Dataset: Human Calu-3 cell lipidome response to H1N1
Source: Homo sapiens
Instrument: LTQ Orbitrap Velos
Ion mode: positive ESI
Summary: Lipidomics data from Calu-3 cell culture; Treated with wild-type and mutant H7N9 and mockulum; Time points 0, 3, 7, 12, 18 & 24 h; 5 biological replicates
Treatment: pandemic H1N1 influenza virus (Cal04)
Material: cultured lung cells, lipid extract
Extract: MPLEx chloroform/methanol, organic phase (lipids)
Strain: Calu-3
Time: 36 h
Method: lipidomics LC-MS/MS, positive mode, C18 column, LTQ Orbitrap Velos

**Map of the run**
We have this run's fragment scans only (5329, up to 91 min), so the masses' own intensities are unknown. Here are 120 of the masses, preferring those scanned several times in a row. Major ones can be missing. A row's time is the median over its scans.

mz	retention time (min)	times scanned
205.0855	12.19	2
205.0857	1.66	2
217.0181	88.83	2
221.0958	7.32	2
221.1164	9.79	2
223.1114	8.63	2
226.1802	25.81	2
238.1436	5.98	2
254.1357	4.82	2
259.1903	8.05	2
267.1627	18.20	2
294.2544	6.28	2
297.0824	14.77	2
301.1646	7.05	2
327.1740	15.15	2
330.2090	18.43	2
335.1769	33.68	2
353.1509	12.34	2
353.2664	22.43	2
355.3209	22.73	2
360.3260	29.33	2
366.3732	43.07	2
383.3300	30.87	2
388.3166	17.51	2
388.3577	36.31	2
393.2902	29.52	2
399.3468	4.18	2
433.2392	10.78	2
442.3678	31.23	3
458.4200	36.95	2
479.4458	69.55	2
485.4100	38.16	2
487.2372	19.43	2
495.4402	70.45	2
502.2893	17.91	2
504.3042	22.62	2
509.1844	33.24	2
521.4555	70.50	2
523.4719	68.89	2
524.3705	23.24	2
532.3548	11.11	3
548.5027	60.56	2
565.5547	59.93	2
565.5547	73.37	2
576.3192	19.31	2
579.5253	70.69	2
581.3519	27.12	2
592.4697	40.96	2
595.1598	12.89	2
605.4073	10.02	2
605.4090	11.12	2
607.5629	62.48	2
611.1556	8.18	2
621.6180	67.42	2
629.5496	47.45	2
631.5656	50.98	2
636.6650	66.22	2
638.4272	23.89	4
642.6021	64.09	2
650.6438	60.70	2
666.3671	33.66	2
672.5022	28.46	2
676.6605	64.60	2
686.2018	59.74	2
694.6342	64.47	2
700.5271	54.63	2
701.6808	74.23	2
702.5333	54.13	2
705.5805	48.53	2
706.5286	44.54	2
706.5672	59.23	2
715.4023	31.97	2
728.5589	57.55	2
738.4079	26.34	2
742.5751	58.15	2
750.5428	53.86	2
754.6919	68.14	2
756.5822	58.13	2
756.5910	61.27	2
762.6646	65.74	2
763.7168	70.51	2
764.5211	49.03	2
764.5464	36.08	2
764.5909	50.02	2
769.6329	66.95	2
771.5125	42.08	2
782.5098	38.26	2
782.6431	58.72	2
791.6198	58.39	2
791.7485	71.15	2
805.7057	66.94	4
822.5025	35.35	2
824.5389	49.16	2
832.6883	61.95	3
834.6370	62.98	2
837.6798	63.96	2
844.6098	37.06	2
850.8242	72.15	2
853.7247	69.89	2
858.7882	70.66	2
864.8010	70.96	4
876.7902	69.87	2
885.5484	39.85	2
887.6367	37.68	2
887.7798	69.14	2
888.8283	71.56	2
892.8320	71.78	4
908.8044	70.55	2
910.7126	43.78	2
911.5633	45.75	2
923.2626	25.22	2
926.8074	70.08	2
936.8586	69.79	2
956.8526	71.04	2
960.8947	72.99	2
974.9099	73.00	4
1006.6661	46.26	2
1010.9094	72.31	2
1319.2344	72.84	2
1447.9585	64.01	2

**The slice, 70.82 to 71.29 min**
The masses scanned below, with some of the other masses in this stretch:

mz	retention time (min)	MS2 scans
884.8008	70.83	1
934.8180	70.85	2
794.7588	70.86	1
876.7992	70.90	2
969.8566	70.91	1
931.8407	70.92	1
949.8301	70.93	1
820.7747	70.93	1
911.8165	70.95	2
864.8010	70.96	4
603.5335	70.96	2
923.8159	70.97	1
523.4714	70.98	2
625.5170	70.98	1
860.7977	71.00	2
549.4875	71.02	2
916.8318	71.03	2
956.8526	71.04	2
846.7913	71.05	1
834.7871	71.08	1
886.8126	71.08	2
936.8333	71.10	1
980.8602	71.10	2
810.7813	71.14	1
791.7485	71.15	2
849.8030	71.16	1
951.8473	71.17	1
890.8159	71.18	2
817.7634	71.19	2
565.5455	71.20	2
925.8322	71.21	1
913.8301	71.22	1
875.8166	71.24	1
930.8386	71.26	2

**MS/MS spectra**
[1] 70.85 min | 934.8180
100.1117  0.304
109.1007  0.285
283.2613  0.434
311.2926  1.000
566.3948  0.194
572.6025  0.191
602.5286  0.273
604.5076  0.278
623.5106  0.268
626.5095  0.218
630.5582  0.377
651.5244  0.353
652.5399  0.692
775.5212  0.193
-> Ion formula probably C61H108NO5+. This scan alone may not settle the call.
Peak assignments: 109.1007: C8H13+; 311.2926: C20H39O2+; 566.3948: C36H54O5+•; 602.5286: C42H68NO+; 604.5076: C41H66NO2+; 630.5582: C44H72NO+; 651.5244: C42H69NO4+•; 652.5399: C43H72O4+•

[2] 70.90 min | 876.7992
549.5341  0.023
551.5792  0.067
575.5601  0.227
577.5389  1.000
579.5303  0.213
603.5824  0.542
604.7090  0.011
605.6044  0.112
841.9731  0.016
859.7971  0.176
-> Ion formula probably C55H106NO6+. This scan alone may not settle the call.

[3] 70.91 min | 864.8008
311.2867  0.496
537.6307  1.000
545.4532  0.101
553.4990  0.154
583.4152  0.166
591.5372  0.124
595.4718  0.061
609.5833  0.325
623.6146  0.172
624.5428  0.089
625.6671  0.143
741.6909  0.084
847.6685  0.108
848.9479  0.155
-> Ion formula probably C54H106NO6+.

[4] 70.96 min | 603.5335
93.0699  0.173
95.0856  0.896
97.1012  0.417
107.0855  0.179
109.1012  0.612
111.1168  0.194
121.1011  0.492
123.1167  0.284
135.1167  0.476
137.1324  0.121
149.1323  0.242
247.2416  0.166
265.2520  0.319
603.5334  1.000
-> Ion C39H71O4+, likely [M+H-H2O]+ of C39H72O5; structure open.
Peak assignments: 93.0699: C7H9+; 95.0856: C7H11+; 97.1012: C7H13+; 107.0855: C8H11+; 109.1012: C8H13+; 111.1168: C8H15+; 121.1011: C9H13+; 123.1167: C9H15+; 135.1167: C10H15+; 137.1324: C10H17+; 149.1323: C11H17+; 247.2416: C18H31+; 265.2520: C18H33O+; 603.5334: C39H71O4+ (precursor)

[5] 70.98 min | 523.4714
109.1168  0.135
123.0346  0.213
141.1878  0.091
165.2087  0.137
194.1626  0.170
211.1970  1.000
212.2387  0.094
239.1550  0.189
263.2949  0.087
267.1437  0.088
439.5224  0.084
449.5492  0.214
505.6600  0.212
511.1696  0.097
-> Composition C33H63O4+; not identified further. This scan alone may not settle the call.

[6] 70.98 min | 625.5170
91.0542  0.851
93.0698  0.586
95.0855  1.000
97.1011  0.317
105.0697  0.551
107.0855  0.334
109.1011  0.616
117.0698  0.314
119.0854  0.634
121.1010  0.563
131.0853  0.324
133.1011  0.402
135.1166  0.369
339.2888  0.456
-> Ion C41H69O4+, likely [M+H-H2O]+ of C41H70O5; structure open.
Peak assignments: 91.0542: C7H7+; 93.0698: C7H9+; 95.0855: C7H11+; 97.1011: C7H13+; 105.0697: C8H9+; 107.0855: C8H11+; 109.1011: C8H13+; 117.0698: C9H9+; 119.0854: C9H11+; 121.1010: C9H13+; 131.0853: C10H11+; 133.1011: C10H13+; 135.1166: C10H15+; 339.2888: C21H39O3+

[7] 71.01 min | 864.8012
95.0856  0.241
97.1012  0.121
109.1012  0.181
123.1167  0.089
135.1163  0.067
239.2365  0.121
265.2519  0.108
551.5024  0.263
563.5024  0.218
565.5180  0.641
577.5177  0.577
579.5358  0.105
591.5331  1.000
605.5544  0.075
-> [M+NH4]+ of TG 51:1, C54H102O6 (rule-based lipid annotation).
Peak assignments: 95.0856: C7H11+; 97.1012: C7H13+; 109.1012: C8H13+; 123.1167: C9H15+; 135.1163: C10H15+; 239.2365: C16H31O+; 265.2519: C18H33O+; 551.5024: C35H67O4+; 563.5024: C36H67O4+; 565.5180: C36H69O4+; 577.5177: C37H69O4+; 579.5358: C37H71O4+; 591.5331: C38H71O4+

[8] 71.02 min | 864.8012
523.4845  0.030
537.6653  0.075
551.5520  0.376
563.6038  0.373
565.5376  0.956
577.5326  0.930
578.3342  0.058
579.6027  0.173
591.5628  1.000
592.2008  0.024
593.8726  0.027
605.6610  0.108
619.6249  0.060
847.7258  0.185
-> Composition C54H106NO6+; not identified further. This scan alone may not settle the call.

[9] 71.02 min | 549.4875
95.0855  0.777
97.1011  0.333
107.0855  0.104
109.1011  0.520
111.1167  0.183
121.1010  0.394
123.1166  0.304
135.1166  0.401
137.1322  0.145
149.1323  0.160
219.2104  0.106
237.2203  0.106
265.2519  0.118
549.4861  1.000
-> Composition C35H65O4+; not identified further.
Peak assignments: 95.0855: C7H11+; 97.1011: C7H13+; 107.0855: C8H11+; 109.1011: C8H13+; 111.1167: C8H15+; 121.1010: C9H13+; 123.1166: C9H15+; 135.1166: C10H15+; 137.1322: C10H17+; 149.1323: C11H17+; 219.2104: C16H27+; 237.2203: C16H29O+; 265.2519: C18H33O+; 549.4861: C35H65O4+ (precursor)

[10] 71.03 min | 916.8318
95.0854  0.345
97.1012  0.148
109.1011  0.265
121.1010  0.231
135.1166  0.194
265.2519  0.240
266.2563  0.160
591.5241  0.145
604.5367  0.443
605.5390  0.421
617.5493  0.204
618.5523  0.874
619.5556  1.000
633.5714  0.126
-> Composition C58H110NO6+; not identified further.
Peak assignments: 95.0854: C7H11+; 97.1012: C7H13+; 109.1011: C8H13+; 121.1010: C9H13+; 135.1166: C10H15+; 265.2519: C18H33O+; 591.5241: C37H69NO4+•; 605.5390: C38H71NO4+•; 617.5493: C40H73O4+; 619.5556: C39H73NO4+•; 633.5714: C40H75NO4+•

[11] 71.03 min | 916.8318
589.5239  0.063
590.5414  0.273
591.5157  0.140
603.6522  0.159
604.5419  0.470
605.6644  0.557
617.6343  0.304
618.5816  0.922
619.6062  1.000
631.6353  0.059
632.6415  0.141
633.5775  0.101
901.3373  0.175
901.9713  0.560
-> Ion formula probably C58H110NO6+.

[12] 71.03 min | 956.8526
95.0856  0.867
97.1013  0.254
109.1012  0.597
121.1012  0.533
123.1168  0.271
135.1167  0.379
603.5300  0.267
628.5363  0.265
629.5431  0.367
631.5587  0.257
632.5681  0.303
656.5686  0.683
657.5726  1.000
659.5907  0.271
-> Ion formula probably C61H112NO6+. The selected precursor is its M+2 isotope peak.

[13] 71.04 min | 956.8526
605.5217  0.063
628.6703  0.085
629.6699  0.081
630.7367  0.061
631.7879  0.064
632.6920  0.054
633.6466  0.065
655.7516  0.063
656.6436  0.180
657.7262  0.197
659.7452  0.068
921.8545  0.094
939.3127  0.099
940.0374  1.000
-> Ion formula probably C61H112NO6+. The selected precursor is its M+2 isotope peak.

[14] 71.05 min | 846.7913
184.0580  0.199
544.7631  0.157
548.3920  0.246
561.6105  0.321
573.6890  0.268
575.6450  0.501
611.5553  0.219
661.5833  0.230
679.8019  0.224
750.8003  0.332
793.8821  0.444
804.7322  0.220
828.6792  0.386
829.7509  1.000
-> Ion formula probably C54H104NO5+. Another ion of the same compound would help confirm this.

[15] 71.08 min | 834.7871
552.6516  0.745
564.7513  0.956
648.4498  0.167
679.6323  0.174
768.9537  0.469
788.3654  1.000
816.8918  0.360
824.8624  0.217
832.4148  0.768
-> Ion formula probably C53H104NO5+. This scan alone may not settle the call.

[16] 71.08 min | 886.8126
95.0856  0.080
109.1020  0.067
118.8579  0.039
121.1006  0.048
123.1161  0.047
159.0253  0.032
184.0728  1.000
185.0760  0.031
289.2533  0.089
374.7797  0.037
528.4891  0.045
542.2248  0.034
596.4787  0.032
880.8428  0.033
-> By mass alone: 109.1020 C8H13+, 95.0856 C7H11+. Formula: undetermined. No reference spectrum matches.

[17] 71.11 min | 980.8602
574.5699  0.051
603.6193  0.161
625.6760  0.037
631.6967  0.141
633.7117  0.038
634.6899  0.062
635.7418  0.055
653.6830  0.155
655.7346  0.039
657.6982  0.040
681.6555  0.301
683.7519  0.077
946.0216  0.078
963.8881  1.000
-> Composition C63H114NO6+; not identified further. This scan alone may not settle the call.

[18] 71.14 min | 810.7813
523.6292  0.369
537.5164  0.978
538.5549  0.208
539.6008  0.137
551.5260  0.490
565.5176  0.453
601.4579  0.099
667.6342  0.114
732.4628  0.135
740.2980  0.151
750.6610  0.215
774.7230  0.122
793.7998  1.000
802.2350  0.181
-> Ion formula probably C51H102NO5+. The selected precursor is its M+2 isotope peak.

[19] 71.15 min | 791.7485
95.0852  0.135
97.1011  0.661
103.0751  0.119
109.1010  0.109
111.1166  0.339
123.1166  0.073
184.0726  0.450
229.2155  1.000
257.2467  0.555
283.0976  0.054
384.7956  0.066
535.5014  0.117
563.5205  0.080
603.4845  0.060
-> By mass alone: 123.1166 C9H15+, 111.1166 C8H15+, 109.1010 C8H13+, 97.1011 C7H13+, 95.0852 C7H11+. Formula: undetermined. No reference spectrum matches.

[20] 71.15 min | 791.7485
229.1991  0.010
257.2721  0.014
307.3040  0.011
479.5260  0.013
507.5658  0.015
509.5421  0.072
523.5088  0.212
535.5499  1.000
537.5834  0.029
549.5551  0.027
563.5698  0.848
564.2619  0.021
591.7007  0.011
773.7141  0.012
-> Ion formula probably C51H99O5+. This scan alone may not settle the call.

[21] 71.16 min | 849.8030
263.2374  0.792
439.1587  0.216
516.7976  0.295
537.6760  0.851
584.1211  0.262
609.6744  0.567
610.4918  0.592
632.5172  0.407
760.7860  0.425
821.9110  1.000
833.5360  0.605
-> Ion formula probably C53H105N2O5+. Another ion of the same compound would help confirm this.

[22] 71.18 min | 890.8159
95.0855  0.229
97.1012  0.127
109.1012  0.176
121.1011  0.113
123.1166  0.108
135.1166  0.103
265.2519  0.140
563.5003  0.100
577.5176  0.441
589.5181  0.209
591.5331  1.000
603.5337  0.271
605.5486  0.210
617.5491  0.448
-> Level 3: TG 53:2 | C56H104O6 | [M+NH4]+. Sum composition; the individual chains are not resolved.
Peak assignments: 95.0855: C7H11+; 97.1012: C7H13+; 109.1012: C8H13+; 121.1011: C9H13+; 123.1166: C9H15+; 135.1166: C10H15+; 265.2519: C18H33O+; 563.5003: C36H67O4+; 577.5176: C37H69O4+; 589.5181: C38H69O4+; 591.5331: C38H71O4+; 603.5337: C39H71O4+; 605.5486: C39H73O4+; 617.5491: C40H73O4+

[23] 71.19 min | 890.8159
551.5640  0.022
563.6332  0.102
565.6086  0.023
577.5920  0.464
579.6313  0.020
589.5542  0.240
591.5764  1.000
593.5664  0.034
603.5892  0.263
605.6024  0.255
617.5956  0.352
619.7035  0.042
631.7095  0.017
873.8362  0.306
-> Ion formula probably C56H108NO6+. This scan alone may not settle the call.

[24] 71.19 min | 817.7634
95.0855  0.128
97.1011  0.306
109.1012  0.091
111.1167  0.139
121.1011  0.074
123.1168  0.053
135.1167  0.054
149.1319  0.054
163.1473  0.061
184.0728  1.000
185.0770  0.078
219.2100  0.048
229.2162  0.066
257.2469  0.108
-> By mass alone: 163.1473 C12H19+, 149.1319 C11H17+, 135.1167 C10H15+, 123.1168 C9H15+, 121.1011 C9H13+, 111.1167 C8H15+, 109.1012 C8H13+, 97.1011 C7H13+, 95.0855 C7H11+. Formula: undetermined. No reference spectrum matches.

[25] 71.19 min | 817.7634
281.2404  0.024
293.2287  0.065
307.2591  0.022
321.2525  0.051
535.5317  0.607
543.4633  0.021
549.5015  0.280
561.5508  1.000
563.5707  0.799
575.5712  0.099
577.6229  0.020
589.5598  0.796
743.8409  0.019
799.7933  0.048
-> Ion formula probably C53H101O5+. This scan alone may not settle the call.

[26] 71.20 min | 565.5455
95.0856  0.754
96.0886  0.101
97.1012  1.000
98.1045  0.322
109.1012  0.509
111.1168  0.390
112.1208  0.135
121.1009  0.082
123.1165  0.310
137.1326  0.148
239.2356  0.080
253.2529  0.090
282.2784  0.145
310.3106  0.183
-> By mass alone: 137.1326 C10H17+, 123.1165 C9H15+, 121.1009 C9H13+, 111.1168 C8H15+, 109.1012 C8H13+, 97.1012 C7H13+, 95.0856 C7H11+. Candidate ion formulas, none certain: C39H69N2+ 0.22. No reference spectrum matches.

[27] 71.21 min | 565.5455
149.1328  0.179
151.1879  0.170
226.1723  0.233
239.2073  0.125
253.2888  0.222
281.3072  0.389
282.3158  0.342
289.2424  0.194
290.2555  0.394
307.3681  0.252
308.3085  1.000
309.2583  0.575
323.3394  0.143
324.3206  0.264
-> By mass alone: 149.1328 C11H17+. Formula: undetermined. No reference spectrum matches.

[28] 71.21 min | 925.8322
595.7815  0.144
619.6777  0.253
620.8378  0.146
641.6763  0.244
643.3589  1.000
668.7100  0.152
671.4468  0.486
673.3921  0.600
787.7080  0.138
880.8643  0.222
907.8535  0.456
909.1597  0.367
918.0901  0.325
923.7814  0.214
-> Ion formula probably C59H109N2O5+. Another ion of the same compound would help confirm this.

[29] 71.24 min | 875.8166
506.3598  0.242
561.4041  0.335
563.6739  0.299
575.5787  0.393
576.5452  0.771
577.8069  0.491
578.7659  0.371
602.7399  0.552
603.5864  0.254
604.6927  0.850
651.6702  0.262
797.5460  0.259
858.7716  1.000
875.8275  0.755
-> Ion formula probably C55H107N2O5+. Another ion of the same compound would help confirm this.

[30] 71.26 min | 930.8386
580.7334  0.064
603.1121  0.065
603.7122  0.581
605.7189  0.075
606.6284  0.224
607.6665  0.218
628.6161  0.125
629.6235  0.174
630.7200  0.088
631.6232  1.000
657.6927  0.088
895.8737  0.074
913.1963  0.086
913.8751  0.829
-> Ion formula probably C59H110NO6+. The selected precursor is its M+2 isotope peak.

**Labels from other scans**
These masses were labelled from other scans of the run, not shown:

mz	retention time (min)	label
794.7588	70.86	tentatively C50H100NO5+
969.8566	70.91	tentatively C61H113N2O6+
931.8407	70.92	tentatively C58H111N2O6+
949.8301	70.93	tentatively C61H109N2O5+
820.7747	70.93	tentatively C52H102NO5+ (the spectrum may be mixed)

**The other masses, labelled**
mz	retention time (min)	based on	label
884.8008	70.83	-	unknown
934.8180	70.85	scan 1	tentatively C61H108NO5+
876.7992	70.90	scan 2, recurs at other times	tentatively C55H106NO6+ (perhaps background, or a peak's tail)
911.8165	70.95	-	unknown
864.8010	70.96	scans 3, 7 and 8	TG 51:1, C54H102O6 [M+NH4]+
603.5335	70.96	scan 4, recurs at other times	probably C39H72O5 [M+H-H2O]+ (perhaps background, or a peak's tail)
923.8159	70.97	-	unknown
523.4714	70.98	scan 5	probably C33H63O4+
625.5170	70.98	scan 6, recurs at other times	probably C41H70O5 [M+H-H2O]+ (perhaps background, or a peak's tail)
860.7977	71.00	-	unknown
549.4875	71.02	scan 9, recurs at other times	C35H65O4+ (perhaps background, or a peak's tail)
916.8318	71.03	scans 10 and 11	C58H110NO6+
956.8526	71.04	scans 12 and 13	perhaps an isotope peak of C61H112NO6+
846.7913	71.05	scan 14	tentatively C54H104NO5+
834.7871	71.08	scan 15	tentatively C53H104NO5+
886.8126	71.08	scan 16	unknown
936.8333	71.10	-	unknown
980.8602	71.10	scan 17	probably C63H114NO6+
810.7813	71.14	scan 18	perhaps an isotope peak of C51H102NO5+
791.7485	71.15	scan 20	tentatively C51H99O5+
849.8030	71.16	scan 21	tentatively C53H105N2O5+
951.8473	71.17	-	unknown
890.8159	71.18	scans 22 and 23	TG 53:2, C56H104O6 [M+NH4]+
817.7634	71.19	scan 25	tentatively C53H101O5+
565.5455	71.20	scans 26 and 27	unknown
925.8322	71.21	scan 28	tentatively C59H109N2O5+
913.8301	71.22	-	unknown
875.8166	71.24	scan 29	tentatively C55H107N2O5+
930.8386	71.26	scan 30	perhaps an isotope peak of C59H110NO6+